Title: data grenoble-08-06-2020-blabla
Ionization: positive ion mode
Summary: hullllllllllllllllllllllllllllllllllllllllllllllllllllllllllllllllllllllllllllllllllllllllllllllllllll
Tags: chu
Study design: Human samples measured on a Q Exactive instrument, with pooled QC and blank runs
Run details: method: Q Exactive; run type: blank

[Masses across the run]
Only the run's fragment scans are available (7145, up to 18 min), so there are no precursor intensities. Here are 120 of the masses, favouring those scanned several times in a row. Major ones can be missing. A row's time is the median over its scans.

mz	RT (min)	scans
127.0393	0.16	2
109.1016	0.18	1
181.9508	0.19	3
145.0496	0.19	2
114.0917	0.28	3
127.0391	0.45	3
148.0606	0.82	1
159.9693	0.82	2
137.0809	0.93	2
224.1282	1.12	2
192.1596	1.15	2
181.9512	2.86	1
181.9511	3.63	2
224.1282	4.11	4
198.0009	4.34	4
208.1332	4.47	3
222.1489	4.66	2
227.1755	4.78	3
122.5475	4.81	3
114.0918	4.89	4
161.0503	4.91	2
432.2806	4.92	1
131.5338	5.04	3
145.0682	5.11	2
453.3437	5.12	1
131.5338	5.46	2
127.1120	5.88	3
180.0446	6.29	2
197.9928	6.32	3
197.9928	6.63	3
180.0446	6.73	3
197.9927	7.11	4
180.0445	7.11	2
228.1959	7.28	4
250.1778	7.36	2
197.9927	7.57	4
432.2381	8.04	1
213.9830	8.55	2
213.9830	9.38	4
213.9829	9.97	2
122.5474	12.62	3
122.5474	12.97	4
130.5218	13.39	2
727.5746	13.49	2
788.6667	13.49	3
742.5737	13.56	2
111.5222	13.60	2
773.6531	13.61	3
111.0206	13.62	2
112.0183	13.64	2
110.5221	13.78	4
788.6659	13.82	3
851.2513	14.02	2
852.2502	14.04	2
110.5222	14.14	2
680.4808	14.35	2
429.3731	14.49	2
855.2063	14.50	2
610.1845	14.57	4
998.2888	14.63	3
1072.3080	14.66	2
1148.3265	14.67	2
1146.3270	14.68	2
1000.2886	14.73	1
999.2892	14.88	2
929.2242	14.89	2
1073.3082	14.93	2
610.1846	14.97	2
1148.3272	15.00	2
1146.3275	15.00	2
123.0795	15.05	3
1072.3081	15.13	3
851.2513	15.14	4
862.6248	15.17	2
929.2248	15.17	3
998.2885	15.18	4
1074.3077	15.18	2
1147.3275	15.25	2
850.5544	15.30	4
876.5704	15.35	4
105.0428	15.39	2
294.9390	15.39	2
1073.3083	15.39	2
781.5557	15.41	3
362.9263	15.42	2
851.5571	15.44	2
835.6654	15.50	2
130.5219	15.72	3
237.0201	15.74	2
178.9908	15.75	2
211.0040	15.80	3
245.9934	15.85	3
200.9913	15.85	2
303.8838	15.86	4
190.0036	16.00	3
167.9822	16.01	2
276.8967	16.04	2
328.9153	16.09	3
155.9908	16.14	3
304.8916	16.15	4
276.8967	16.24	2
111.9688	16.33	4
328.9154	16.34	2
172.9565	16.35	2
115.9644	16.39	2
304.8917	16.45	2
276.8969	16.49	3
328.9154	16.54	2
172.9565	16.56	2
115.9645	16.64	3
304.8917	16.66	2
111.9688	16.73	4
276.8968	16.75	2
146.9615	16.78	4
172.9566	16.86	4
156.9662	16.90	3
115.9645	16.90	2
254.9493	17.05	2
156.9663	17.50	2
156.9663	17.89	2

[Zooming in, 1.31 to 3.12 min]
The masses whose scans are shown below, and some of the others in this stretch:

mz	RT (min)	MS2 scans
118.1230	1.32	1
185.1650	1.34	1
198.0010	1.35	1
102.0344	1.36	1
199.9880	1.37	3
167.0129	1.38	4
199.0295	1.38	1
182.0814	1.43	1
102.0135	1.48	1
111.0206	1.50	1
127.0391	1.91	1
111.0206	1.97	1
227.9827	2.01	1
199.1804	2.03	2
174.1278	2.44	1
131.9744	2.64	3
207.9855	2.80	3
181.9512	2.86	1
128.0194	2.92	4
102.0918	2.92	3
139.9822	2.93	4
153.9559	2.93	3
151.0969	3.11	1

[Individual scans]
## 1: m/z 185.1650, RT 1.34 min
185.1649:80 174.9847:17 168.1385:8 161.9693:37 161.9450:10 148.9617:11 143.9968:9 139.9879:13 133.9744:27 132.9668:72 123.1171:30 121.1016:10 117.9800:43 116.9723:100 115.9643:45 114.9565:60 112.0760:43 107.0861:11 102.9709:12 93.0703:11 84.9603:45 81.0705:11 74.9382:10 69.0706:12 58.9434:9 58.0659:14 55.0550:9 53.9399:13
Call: The ion is C10H21N2O+. Some main peaks are unassigned, so the spectrum may be mixed.

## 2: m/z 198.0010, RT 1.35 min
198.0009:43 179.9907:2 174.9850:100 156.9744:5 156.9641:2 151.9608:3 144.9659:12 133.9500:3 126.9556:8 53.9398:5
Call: Reads as inorganic or metal-containing ion. (p = 0.80)

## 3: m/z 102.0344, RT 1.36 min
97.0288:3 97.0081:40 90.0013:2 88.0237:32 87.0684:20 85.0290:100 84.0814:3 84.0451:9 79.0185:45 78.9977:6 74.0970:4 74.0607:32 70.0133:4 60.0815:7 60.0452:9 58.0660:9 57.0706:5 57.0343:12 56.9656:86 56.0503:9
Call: No confident formula. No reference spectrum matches.

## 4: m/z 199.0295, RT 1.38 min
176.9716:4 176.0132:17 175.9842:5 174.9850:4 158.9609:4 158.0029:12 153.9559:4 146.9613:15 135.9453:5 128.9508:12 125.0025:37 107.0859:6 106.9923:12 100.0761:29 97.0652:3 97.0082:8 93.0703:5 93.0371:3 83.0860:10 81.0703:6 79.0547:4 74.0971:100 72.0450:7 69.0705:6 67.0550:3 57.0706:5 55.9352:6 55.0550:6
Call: No confident formula. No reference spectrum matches.

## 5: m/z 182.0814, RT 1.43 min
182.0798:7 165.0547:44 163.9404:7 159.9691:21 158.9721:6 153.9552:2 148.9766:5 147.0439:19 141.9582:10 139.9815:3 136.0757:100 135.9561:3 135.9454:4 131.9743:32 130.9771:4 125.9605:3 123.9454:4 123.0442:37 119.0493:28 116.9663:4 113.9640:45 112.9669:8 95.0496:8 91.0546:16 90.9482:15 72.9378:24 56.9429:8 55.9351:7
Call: Likely Tyrosine, NC(Cc1ccc(O)cc1)C(=O)O (C9H11NO3, [M+H]+). (p = 0.73). Class: Carboxylic acids and derivatives.
Structure candidates for C9H11NO3 [M+H]+, most likely first:
  Tyrosine, NC(Cc1ccc(O)cc1)C(=O)O 73%
  none of these 27%
Assigned peaks:
  91.0546 C7H7+ benzyl/tropylium
  95.0496 C6H7O+ from *c1ccc(O)cc1
  119.0493 C8H7O+ (CH5NO2 lost)
  123.0442 C7H7O2+ (C2H5NO lost)
  136.0757 C8H10NO+ tyrosine immonium
  147.0439 C9H7O2+ (H2O + NH3 lost)
  165.0547 C9H9O3+ (NH3 lost)
  182.0798 C9H12NO3+ (precursor)

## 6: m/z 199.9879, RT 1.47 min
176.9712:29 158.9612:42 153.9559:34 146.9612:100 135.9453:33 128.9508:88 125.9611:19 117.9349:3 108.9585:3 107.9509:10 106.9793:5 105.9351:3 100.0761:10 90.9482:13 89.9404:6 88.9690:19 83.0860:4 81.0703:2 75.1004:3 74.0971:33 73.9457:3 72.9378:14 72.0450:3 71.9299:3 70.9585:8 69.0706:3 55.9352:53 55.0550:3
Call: Reads as inorganic or metal-containing ion. (p = 0.80)

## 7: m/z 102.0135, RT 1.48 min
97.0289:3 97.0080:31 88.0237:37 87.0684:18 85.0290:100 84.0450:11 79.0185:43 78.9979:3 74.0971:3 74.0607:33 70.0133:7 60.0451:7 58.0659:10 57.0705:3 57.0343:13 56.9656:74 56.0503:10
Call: No confident formula. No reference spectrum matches.

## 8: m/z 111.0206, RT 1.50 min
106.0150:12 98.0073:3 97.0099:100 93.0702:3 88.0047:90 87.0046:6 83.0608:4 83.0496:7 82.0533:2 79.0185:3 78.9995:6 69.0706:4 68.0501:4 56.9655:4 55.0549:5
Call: No confident formula. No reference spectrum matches.

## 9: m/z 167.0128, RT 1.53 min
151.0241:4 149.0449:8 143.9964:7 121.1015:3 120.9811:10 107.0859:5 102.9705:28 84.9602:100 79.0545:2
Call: Reads as inorganic or metal-containing ion. (p = 0.80)

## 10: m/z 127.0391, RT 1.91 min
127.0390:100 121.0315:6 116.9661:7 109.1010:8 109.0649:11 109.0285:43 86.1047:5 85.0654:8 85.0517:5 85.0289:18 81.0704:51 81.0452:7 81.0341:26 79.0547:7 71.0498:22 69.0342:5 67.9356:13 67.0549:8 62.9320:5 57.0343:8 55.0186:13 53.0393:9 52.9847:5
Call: The ion is C6H7O3+. (p = 1.00).
Assigned peaks:
  53.0393 C4H5+ (C2H2O3 lost)
  55.0186 C3H3O+ (C3H4O2 lost)
  57.0343 C3H5O+ (C3H2O2 lost)
  69.0342 C4H5O+ (C2H2O2 lost)
  71.0498 C4H7O+ (C2O2 lost)
  81.0341 C5H5O+ (CH2O2 lost)
  85.0289 C4H5O2+ (C2H2O lost)
  109.0285 C6H5O2+ (H2O lost)
  127.0390 C6H7O3+ (precursor)

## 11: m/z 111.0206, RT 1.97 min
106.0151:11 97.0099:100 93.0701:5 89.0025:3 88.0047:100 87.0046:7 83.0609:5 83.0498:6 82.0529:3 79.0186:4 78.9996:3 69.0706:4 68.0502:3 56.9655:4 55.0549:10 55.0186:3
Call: No confident formula. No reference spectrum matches.

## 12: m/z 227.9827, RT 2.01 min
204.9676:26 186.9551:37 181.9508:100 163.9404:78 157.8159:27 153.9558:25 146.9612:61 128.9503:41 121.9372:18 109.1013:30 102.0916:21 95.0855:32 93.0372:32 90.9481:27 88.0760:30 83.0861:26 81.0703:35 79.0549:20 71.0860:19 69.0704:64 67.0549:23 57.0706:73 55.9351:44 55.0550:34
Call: No confident formula. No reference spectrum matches.

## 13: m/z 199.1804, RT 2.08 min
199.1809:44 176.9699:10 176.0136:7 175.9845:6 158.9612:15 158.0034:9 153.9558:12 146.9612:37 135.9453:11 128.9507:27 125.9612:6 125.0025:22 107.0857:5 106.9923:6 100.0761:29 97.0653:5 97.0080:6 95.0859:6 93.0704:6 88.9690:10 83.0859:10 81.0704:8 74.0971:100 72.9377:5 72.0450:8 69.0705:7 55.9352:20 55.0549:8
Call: The ion is C11H23N2O+. A better scan would help confirm this.

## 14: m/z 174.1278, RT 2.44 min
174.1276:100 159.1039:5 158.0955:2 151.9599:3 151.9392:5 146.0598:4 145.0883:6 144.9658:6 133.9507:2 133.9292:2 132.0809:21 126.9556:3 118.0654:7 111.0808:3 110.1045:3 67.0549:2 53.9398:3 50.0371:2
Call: C12H16N+; most likely C12H15N as [M+H]+. No structure assigned. (p = 0.90).
Structure candidates for C12H15N [M+H]+, most likely first:
  2,2,4-Trimethyl-1,2-dihydroquinoline, CC1=CC(C)(C)Nc2ccccc21 33%
  none of these 67%
Assigned peaks:
  67.0549 C5H7+
  118.0654 C8H8N+ (C4H8 lost)
  132.0809 C9H10N+ (C3H6 lost)
  145.0883 C10H11N+•
  159.1039 C11H13N+•
  174.1276 C12H16N+ (precursor)

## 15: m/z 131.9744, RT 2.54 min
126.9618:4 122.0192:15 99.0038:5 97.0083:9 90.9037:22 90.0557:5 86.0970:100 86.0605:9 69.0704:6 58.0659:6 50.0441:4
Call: No confident formula. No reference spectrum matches.

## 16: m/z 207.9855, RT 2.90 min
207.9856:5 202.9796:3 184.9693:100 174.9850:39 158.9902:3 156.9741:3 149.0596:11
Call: Reads as inorganic or metal-containing ion. (p = 0.80)

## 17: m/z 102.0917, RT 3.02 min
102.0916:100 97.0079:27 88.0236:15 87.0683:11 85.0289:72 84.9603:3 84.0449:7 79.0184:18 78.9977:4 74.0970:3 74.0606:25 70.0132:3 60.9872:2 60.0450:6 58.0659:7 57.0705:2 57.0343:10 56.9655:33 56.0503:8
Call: The ion is C5H12NO+. Some main peaks are unassigned, so the spectrum may be mixed.

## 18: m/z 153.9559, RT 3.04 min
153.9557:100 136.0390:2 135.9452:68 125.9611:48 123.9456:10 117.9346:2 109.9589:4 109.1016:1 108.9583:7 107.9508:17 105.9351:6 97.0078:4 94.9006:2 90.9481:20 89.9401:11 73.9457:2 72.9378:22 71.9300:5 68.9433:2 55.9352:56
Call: Reads as inorganic or metal-containing ion. (p = 0.80)

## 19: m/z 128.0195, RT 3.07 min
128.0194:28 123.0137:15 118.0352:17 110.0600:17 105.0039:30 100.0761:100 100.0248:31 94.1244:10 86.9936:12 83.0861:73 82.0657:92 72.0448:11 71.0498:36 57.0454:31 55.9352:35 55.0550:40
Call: Losses from the precursor: CO to 100.0248. No confident formula. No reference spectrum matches.

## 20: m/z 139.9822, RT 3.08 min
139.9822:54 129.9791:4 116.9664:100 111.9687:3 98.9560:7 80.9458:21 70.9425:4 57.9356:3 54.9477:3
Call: Reads as inorganic or metal-containing ion. (p = 0.80)

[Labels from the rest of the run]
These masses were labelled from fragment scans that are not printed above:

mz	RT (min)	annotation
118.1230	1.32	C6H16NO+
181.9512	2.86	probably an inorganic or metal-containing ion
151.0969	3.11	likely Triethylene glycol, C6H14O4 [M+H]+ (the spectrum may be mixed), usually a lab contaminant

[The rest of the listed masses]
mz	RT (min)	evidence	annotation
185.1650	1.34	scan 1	probably C10H21N2O+ (the spectrum may be mixed)
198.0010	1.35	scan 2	probably an inorganic or metal-containing ion
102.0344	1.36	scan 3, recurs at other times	unknown (perhaps background, or a peak's tail)
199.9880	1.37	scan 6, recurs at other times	probably an inorganic or metal-containing ion (perhaps background, or a peak's tail)
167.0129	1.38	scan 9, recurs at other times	probably an inorganic or metal-containing ion (perhaps background, or a peak's tail)
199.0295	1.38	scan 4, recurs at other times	unknown (perhaps background, or a peak's tail)
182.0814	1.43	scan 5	likely Tyrosine, C9H11NO3 [M+H]+
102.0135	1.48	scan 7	unknown
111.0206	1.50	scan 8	unknown
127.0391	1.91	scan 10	C6H7O3+
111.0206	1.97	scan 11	unknown
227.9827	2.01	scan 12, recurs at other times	unknown (perhaps background, or a peak's tail)
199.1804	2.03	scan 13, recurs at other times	probably C11H23N2O+ (perhaps background, or a peak's tail)
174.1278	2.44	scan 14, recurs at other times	probably C12H15N [M+H]+ (perhaps background, or a peak's tail)
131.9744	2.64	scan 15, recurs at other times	unknown (perhaps background, or a peak's tail)
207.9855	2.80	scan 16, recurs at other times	probably an inorganic or metal-containing ion (perhaps background, or a peak's tail)
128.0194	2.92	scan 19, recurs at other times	unknown (perhaps background, or a peak's tail)
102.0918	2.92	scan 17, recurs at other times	probably C5H12NO+ (the spectrum may be mixed) (perhaps background, or a peak's tail)
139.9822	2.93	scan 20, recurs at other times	probably an inorganic or metal-containing ion (perhaps background, or a peak's tail)
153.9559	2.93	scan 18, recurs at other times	probably an inorganic or metal-containing ion (perhaps background, or a peak's tail)